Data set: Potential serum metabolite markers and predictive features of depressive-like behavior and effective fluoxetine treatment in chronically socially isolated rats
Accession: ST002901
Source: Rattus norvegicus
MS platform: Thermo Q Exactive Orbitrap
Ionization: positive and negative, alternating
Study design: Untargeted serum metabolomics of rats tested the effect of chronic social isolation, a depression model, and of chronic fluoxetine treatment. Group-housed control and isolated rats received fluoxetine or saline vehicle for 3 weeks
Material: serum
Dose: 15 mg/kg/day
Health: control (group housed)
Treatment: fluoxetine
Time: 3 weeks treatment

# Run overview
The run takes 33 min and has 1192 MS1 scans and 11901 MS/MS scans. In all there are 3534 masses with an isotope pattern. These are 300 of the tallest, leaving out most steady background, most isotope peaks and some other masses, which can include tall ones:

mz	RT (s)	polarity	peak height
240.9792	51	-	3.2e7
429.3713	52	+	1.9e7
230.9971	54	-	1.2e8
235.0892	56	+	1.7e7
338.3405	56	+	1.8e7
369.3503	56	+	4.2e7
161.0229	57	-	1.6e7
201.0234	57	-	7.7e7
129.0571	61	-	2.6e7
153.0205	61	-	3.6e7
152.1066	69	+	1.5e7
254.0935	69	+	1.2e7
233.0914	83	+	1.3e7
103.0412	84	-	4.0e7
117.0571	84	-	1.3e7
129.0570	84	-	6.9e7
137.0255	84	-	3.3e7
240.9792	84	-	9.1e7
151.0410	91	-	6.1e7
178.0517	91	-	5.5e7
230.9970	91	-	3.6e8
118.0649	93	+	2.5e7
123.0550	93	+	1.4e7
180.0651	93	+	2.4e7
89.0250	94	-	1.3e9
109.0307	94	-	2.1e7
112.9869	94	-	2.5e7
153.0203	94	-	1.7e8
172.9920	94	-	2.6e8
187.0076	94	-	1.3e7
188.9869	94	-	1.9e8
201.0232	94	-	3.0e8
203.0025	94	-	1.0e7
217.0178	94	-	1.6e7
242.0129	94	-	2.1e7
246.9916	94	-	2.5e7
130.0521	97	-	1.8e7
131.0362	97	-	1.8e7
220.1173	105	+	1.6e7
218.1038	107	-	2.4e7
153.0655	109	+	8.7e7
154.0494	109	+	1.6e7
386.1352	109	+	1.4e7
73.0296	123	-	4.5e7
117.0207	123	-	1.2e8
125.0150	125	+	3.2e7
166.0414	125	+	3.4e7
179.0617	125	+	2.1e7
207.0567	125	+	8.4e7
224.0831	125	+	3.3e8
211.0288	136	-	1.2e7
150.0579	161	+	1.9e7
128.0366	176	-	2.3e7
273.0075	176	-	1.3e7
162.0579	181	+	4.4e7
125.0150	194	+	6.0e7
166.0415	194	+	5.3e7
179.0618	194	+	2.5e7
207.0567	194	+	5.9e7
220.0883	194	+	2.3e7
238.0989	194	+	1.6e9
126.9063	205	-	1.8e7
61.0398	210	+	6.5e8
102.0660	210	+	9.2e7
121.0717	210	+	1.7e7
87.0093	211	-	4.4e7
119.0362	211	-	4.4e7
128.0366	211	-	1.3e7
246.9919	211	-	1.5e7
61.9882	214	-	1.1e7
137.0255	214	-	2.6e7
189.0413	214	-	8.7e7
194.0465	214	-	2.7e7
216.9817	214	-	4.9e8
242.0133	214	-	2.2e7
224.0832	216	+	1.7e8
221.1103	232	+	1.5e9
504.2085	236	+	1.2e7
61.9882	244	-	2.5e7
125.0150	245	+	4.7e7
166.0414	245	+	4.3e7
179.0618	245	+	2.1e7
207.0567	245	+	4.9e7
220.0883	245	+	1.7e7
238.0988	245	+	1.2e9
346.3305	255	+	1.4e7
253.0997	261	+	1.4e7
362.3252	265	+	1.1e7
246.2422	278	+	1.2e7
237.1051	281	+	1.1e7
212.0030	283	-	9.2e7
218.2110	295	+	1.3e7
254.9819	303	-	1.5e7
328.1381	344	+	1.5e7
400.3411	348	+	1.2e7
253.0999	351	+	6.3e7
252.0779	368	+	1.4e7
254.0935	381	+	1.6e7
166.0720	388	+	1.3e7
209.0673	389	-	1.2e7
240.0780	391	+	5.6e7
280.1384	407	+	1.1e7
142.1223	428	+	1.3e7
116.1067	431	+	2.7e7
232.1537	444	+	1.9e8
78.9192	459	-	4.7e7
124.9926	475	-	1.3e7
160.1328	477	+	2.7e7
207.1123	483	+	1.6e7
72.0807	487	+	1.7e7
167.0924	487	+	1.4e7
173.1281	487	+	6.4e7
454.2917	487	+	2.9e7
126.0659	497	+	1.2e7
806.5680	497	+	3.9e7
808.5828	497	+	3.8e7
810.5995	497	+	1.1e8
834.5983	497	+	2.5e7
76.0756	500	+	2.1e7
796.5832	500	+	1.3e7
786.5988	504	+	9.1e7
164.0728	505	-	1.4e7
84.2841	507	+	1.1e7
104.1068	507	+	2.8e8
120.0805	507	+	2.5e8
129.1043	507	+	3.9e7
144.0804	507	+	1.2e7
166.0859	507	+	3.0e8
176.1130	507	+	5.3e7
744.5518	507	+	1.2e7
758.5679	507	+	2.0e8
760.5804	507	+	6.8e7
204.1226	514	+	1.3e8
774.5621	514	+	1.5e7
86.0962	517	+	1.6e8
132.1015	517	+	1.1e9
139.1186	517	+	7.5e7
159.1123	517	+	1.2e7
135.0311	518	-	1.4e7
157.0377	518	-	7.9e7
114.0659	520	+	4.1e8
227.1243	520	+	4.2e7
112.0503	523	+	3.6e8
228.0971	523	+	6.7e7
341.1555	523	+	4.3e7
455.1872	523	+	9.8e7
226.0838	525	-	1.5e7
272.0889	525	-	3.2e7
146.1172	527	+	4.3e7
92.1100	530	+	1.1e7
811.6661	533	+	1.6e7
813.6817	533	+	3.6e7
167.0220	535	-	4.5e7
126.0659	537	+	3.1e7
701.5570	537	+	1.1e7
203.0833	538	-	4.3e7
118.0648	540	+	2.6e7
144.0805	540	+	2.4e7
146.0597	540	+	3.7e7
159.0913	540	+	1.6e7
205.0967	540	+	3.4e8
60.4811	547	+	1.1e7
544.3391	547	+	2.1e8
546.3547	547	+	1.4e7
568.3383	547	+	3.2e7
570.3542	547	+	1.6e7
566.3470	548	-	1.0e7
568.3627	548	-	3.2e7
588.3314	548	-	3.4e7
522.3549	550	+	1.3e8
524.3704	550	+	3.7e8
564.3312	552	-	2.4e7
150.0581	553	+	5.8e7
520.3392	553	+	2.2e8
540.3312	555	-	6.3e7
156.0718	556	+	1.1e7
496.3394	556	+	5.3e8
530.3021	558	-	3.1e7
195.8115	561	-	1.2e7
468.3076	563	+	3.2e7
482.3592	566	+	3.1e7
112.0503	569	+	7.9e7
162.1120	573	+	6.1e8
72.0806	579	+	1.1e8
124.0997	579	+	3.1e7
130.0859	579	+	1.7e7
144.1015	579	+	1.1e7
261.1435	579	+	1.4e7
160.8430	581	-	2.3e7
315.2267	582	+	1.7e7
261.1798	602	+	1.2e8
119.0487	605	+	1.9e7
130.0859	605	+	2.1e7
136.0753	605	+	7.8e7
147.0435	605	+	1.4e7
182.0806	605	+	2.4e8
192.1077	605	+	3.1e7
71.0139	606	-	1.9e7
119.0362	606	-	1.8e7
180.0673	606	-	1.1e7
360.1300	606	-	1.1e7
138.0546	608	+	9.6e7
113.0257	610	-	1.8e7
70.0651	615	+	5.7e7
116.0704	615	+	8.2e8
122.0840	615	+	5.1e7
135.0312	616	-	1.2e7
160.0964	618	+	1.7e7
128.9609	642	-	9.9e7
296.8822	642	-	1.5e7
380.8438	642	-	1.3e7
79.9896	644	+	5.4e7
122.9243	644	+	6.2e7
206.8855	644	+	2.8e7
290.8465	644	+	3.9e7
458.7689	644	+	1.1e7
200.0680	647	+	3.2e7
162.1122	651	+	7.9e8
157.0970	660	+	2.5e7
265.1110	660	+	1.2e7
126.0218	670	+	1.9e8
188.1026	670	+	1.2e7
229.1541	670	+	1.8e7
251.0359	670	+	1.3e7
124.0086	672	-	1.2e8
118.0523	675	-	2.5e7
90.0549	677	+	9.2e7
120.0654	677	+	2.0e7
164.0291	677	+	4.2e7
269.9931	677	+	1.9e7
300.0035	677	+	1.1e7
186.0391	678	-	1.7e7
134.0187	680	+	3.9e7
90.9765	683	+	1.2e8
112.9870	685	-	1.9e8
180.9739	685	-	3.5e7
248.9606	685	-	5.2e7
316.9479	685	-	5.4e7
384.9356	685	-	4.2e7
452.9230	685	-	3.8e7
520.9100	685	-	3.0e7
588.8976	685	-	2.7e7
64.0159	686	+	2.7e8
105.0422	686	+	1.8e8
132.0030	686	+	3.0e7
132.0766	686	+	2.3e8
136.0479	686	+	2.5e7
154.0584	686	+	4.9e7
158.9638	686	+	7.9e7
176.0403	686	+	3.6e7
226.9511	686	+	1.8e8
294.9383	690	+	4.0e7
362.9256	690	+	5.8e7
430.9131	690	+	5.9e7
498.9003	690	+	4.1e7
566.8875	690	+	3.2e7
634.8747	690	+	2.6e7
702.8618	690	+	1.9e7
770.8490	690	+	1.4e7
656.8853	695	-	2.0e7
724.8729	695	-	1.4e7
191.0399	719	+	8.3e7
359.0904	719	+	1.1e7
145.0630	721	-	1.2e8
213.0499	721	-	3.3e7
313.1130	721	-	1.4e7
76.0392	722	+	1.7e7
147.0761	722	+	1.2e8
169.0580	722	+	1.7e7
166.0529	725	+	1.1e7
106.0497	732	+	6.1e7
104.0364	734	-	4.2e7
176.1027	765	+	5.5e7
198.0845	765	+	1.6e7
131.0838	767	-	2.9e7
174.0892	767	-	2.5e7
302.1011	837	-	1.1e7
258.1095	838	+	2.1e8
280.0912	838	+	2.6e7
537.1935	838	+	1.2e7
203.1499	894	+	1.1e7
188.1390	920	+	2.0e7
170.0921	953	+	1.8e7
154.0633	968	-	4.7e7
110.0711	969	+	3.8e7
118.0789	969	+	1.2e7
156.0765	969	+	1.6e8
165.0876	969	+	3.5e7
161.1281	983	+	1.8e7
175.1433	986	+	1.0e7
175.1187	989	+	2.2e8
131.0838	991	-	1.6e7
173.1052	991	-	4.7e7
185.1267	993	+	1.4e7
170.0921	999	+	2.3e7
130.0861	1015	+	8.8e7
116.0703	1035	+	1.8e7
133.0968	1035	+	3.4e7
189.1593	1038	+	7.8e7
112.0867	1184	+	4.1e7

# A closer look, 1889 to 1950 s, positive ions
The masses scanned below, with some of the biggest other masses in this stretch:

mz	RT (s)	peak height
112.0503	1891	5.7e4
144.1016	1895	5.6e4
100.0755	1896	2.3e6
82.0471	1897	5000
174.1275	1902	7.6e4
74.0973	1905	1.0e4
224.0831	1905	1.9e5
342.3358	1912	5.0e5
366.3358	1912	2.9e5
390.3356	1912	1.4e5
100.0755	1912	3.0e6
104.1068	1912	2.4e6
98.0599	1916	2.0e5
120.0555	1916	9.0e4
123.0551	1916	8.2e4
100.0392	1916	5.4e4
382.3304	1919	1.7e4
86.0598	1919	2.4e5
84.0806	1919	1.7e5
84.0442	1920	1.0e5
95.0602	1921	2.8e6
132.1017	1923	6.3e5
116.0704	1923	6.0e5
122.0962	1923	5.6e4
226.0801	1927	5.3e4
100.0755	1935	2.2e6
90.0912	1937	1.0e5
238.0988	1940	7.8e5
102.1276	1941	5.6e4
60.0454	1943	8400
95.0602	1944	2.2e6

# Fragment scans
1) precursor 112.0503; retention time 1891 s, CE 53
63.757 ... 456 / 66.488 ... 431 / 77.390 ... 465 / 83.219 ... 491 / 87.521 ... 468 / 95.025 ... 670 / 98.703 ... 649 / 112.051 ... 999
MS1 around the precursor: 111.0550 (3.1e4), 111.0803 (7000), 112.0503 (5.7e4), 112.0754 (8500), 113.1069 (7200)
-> Best ion formula, uncertain: C4H6N3O+. A better scan would help confirm this. Some main peaks are unassigned, so the spectrum may be mixed.

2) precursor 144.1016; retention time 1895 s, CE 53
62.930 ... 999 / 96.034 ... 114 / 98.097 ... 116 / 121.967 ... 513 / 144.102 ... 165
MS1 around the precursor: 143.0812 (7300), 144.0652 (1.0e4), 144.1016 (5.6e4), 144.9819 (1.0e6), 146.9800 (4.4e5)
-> Best ion formula, uncertain: C7H14NO2+. Some main peaks are unassigned, so the spectrum may be mixed.

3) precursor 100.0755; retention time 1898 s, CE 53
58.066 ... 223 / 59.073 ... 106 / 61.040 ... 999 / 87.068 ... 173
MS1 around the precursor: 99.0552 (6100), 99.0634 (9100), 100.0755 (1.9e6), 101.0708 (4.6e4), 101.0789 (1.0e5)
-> Likely formula C5H9NO ([M+H]+, ion C5H10NO+). Some main peaks are unassigned, so the spectrum may be mixed.

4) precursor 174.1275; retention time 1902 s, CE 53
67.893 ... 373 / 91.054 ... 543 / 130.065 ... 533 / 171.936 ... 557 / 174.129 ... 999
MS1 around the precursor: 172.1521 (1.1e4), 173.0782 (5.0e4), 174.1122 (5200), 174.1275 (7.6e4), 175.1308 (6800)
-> Likely formula C12H15N ([M+H]+, ion C12H16N+).
Candidates for C12H15N [M+H]+, with the chance of each:
  C#CCNC(C)Cc1ccccc1: 0.27
  none of these: 0.73
Peak assignments:
  m/z 174.129 precursor
  m/z 130.065 C9H8N+ (loss of C3H8)
  m/z 91.054 C7H7+ (loss of C5H9N)

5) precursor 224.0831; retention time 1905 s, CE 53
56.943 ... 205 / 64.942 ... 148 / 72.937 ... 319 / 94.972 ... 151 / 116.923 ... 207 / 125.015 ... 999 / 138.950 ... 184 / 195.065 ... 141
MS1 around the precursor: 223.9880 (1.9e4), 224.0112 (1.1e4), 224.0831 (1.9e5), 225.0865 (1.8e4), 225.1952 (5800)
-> Best ion formula, uncertain: C12H15ClNO+. Some main peaks are unassigned, so the spectrum may be mixed.

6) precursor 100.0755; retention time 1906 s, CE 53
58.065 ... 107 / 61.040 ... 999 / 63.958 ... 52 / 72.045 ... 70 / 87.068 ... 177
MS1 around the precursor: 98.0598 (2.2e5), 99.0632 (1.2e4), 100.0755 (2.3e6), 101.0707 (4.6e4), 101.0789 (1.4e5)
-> Likely formula C5H9NO ([M+H]+, ion C5H10NO+). Some main peaks are unassigned, so the spectrum may be mixed.

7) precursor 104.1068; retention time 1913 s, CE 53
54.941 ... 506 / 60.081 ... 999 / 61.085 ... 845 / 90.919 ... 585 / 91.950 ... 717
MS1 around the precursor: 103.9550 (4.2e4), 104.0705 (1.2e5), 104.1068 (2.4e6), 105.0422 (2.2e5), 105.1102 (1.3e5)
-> Composition C5H14NO+; not identified further. Some main peaks are unassigned, so the spectrum may be mixed.

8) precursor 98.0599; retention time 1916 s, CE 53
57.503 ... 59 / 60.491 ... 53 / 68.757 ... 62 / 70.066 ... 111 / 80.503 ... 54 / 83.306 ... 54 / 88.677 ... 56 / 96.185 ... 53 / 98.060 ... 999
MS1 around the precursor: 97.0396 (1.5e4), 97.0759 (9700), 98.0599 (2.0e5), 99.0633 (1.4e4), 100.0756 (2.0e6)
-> Composition C5H8NO+; not identified further. A better scan would help confirm this.

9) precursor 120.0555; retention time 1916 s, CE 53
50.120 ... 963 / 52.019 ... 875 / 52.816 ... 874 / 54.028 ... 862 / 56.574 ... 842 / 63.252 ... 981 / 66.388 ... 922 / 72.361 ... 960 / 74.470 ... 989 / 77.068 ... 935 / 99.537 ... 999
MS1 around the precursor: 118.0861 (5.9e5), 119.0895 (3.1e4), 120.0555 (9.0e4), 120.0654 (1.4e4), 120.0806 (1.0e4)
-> Best ion formula, uncertain: C6H6N3+. This ion alone may not settle the call. Some main peaks are unassigned, so the spectrum may be mixed.

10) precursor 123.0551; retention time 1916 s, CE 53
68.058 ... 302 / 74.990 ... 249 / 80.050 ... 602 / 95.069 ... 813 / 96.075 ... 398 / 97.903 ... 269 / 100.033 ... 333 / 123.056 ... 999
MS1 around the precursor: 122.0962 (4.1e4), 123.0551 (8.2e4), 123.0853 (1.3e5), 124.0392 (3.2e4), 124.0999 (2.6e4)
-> Composition C6H7N2O+; not identified further. The spectrum may be mixed.

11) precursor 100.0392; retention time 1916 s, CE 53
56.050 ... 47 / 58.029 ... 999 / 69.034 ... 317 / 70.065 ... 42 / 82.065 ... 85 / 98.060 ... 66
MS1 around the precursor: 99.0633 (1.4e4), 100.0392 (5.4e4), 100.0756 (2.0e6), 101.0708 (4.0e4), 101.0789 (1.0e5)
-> Best ion formula, uncertain: C4H6NO2+. The spectrum may be mixed.
Peak assignments:
  m/z 58.029 C2H4NO+ (loss of C2H2O)
  m/z 56.050 C3H6N+ (loss of CO2)

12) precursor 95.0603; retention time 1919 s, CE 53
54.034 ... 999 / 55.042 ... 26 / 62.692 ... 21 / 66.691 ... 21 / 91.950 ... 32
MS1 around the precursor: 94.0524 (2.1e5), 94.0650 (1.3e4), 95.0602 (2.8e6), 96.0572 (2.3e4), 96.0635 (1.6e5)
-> Composition C5H7N2+; not identified further.
Peak assignments:
  m/z 54.034 C3H4N+ (loss of C2H3N)

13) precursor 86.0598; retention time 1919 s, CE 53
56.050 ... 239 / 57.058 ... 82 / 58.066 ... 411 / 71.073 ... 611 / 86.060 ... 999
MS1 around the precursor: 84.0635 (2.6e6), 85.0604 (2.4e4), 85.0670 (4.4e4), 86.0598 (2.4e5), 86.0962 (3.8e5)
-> Likely formula C4H7NO ([M+H]+, ion C4H8NO+). The spectrum may be mixed.
Candidates for C4H7NO [M+H]+, with the chance of each:
  2-Pyrrolidinone, OC1=NCCC1: 0.13
  1-(aziridin-1-yl)ethanone, CC(=O)N1CC1: 0.04
  none of these: 0.83
Peak assignments:
  m/z 86.060 precursor
  m/z 58.066 C3H8N+ (loss of CO)
  m/z 56.050 C3H6N+ (loss of CH2O)

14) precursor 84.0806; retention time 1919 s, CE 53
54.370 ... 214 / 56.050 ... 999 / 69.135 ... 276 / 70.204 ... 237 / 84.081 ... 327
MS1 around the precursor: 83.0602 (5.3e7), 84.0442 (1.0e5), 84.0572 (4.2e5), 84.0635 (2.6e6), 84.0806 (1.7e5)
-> Composition C5H10N+; not identified further. A better scan would help confirm this. The spectrum may be mixed.
Candidates for C5H11NO [M+H-H2O]+, with the chance of each:
  N-Butylformamide, CCCCNC=O: 0.16
  Diethylformamide, CCN(C=O)CC: 0.03
  none of these: 0.81
Peak assignments:
  m/z 84.081 precursor
  m/z 56.050 C3H6N+ (loss of C2H4)

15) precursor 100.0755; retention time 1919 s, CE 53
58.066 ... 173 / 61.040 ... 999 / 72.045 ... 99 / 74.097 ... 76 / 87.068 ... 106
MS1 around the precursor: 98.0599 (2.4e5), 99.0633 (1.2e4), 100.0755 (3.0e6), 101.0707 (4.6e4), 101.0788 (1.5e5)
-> Composition C5H10NO+; not identified further. Some main peaks are unassigned, so the spectrum may be mixed.

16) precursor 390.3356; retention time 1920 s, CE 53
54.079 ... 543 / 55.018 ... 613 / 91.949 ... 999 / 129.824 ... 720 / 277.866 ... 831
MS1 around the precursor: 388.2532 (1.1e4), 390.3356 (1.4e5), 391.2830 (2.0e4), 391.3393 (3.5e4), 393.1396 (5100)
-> Best ion formula, uncertain: C25H44NO2+. A better scan would help confirm this. Some main peaks are unassigned, so the spectrum may be mixed.

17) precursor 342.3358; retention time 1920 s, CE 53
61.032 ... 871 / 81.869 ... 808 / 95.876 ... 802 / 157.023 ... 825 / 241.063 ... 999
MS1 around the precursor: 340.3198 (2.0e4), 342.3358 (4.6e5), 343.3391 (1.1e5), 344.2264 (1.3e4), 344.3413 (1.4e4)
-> Composition C21H44NO2+; not identified further. A better scan would help confirm this. Some main peaks are unassigned, so the spectrum may be mixed.

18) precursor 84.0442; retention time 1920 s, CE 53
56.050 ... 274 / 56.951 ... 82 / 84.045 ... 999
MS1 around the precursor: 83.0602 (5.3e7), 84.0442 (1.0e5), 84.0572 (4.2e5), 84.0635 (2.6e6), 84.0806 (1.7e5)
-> Likely formula C4H5NO ([M+H]+, ion C4H6NO+). The spectrum may be mixed.
Peak assignments:
  m/z 84.045 precursor
  m/z 56.050 C3H6N+ (loss of CO)

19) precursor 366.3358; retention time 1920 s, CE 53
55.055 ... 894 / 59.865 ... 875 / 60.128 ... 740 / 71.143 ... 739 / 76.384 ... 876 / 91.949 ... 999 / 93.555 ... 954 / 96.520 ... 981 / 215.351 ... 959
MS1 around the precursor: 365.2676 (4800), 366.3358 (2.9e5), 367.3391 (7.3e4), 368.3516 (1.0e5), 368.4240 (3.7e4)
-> Composition C23H44NO2+; not identified further. Some main peaks are unassigned, so the spectrum may be mixed.

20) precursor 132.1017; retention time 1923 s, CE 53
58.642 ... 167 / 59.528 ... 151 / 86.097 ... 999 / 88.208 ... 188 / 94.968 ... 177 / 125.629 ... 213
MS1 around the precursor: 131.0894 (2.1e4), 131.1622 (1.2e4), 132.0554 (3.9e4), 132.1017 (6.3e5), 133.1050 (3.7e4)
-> Likely formula C6H13NO2 ([M+H]+, ion C6H14NO2+). Class: Carboxylic acids and derivatives. A better scan would help confirm this.
Candidates for C6H13NO2 [M+H]+, with the chance of each:
  Isoleucine, CCC(C)C(N)C(=O)O: 0.25
  Leucine, CC(C)CC(N)C(=O)O: 0.05
  none of these: 0.70
Peak assignments:
  m/z 86.097 C5H12N+ (loss of CH2O2)

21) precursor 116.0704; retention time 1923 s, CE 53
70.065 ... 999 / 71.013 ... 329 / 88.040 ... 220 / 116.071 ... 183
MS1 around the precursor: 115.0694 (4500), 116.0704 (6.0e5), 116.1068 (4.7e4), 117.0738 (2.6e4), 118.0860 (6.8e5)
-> [M+H]+ of C5H9NO2; best candidate, uncertain: Proline, O=C(O)C1CCCN1. Class: Carboxylic acids and derivatives.
Candidates for C5H9NO2 [M+H]+, with the chance of each:
  Proline, O=C(O)C1CCCN1: 0.59
  none of these: 0.41
Peak assignments:
  m/z 116.071 precursor
  m/z 88.040 C3H6NO2+ (loss of C2H4)
  m/z 71.013 C3H3O2+ (loss of C2H7N)
  m/z 70.065 C4H8N+ (loss of CH2O2)

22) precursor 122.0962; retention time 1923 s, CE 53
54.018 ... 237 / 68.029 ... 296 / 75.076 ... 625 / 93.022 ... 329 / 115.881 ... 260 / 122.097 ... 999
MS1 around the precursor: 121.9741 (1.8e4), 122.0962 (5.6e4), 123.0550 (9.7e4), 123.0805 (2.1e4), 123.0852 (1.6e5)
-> Best ion formula, uncertain: C8H12N+. Some main peaks are unassigned, so the spectrum may be mixed.

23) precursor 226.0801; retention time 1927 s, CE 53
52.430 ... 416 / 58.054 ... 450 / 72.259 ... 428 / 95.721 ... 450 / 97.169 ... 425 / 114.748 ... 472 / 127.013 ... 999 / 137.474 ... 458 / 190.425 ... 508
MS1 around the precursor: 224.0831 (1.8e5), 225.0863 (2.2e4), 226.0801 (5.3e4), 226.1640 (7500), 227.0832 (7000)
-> Best ion formula, uncertain: C12H15ClNO+. What was isolated is the M+2 isotope of that ion.

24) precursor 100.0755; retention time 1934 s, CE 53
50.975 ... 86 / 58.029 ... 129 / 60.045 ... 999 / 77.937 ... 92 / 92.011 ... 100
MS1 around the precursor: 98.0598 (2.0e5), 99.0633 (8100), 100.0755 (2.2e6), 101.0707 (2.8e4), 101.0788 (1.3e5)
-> Composition C5H10NO+; not identified further.
Candidates for C5H9NO [M+H]+, with the chance of each:
  3-propan-2-ylaziridin-2-one, CC(C)C1NC1=O: 0.12
  alpha-Valerolactam, CCCC1NC1=O: 0.08
  N-methylcyclopropanecarboxamide, CNC(=O)C1CC1: 0.03
  none of these: 0.77
Peak assignments:
  m/z 60.045 C2H6NO+ (loss of C3H4)
  m/z 58.029 C2H4NO+ (loss of C3H6)

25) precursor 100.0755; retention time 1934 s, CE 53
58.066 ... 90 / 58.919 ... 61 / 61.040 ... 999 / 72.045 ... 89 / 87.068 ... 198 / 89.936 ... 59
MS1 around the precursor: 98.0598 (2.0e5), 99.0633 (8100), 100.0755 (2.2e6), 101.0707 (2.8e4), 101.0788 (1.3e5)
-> Composition C5H10NO+; not identified further. Some main peaks are unassigned, so the spectrum may be mixed.

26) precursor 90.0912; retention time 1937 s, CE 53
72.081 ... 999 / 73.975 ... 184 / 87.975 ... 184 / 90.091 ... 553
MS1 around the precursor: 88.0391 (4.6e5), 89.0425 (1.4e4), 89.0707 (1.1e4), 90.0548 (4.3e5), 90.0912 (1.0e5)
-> Likely formula C4H11NO ([M+H]+, ion C4H12NO+).
Candidates for C4H11NO [M+H]+, with the chance of each:
  Dimethylethanolamine, CN(C)CCO: 0.41
  N-methylpropan-1-amine oxide, CCC[NH+](C)[O-]: 0.12
  2-(ethylamino)ethanol, CCNCCO: 0.12
  none of these: 0.35
Peak assignments:
  m/z 90.091 precursor
  m/z 72.081 C4H10N+ (loss of H2O)

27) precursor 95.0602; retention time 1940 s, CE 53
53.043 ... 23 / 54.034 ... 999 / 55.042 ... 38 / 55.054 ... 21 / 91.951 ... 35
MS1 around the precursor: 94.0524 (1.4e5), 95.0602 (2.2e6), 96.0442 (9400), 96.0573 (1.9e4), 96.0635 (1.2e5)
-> Composition C5H7N2+; not identified further.
Peak assignments:
  m/z 54.034 C3H4N+ (loss of C2H3N)

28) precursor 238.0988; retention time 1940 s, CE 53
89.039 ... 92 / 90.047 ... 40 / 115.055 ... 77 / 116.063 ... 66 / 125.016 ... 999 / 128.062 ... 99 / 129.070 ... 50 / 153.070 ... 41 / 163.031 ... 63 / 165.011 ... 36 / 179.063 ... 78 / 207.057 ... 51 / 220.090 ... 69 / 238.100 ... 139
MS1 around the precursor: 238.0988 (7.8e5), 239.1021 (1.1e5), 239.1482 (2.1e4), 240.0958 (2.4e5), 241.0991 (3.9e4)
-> Ketamine, C13H16ClNO, [M+H]+, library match (level 2). SMILES CNC1(c2ccccc2Cl)CCCCC1=O. (Benzenoids / Benzene and substituted derivatives).
Peak assignments:
  m/z 238.100 precursor
  m/z 165.011 C9H6ClO+ (loss of C4H11N)
  m/z 163.031 C10H8Cl+ (loss of C3H9NO)
  m/z 129.070 C10H9+ (loss of C3H8ClNO)
  m/z 125.016 C7H6Cl+ chlorobenzyl
  m/z 115.055 C9H7+ (loss of C4H10ClNO)
  m/z 89.039 C7H5+ (loss of C6H12ClNO)

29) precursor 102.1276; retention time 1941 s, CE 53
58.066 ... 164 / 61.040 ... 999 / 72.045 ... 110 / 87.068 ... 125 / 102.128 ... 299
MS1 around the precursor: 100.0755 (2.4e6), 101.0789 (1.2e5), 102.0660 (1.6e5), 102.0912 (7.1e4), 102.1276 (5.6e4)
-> Likely formula C6H15N ([M+H]+, ion C6H16N+). Some main peaks are unassigned, so the spectrum may be mixed. The spectrum may be mixed.

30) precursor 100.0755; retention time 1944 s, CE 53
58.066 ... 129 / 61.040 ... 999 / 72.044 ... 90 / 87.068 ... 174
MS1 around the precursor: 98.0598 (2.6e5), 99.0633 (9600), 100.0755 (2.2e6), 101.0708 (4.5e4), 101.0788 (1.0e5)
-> Likely formula C5H9NO ([M+H]+, ion C5H10NO+). Some main peaks are unassigned, so the spectrum may be mixed.

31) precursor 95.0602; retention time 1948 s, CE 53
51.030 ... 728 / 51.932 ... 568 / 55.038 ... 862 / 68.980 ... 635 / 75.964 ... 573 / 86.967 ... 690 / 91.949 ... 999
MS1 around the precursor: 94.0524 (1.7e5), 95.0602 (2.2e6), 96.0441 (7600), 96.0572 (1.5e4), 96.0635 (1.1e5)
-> Best ion formula, uncertain: C5H7N2+. Some main peaks are unassigned, so the spectrum may be mixed.

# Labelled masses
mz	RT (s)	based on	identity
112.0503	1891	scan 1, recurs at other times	tentatively C4H6N3O+ (the spectrum may be mixed) (perhaps background, or a peak's tail)
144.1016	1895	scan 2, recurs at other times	tentatively C7H14NO2+ (the spectrum may be mixed) (perhaps background, or a peak's tail)
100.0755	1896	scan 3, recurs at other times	probably C5H9NO [M+H]+ (the spectrum may be mixed) (perhaps background, or a peak's tail)
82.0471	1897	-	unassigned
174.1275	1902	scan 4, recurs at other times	probably C12H15N [M+H]+ (perhaps background, or a peak's tail)
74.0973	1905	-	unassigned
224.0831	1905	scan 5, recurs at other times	tentatively C12H15ClNO+ (the spectrum may be mixed) (perhaps background, or a peak's tail)
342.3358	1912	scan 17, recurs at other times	probably C21H44NO2+ (the spectrum may be mixed) (perhaps background, or a peak's tail)
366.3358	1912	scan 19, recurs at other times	probably C23H44NO2+ (the spectrum may be mixed) (perhaps background, or a peak's tail)
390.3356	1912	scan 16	tentatively C25H44NO2+ (the spectrum may be mixed)
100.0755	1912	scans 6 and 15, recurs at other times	probably C5H9NO [M+H]+ (the spectrum may be mixed) (perhaps background, or a peak's tail)
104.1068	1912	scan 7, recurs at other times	probably C5H14NO+ (the spectrum may be mixed) (perhaps background, or a peak's tail)
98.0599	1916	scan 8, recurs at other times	probably C5H8NO+ (perhaps background, or a peak's tail)
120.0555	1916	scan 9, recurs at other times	tentatively C6H6N3+ (the spectrum may be mixed) (perhaps background, or a peak's tail)
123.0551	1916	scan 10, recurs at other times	probably C6H7N2O+ (the spectrum may be mixed) (perhaps background, or a peak's tail)
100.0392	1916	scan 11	tentatively C4H6NO2+ (the spectrum may be mixed)
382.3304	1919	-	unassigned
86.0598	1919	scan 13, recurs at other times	probably C4H7NO [M+H]+ (the spectrum may be mixed) (perhaps background, or a peak's tail)
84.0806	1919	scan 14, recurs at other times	probably C5H10N+ (the spectrum may be mixed) (perhaps background, or a peak's tail)
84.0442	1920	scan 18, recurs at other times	probably C4H5NO [M+H]+ (the spectrum may be mixed) (perhaps background, or a peak's tail)
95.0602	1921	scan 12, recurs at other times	C5H7N2+ (perhaps background, or a peak's tail)
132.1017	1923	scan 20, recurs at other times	probably C6H13NO2 [M+H]+ (perhaps background, or a peak's tail)
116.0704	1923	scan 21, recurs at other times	tentatively Proline, C5H9NO2 [M+H]+ (perhaps background, or a peak's tail)
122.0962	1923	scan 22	tentatively C8H12N+ (the spectrum may be mixed)
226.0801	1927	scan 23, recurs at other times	perhaps an isotope peak of C12H15ClNO+ (perhaps background, or a peak's tail)
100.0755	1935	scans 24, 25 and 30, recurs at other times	probably C5H9NO [M+H]+ (the spectrum may be mixed) (perhaps background, or a peak's tail)
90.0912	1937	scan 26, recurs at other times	probably C4H11NO [M+H]+ (perhaps background, or a peak's tail)
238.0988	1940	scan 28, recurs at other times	putatively Ketamine, C13H16ClNO [M+H]+ (perhaps background, or a peak's tail)
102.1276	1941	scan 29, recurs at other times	probably C6H15N [M+H]+ (the spectrum may be mixed) (perhaps background, or a peak's tail)
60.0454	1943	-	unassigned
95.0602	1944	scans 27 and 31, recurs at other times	C5H7N2+ (perhaps background, or a peak's tail)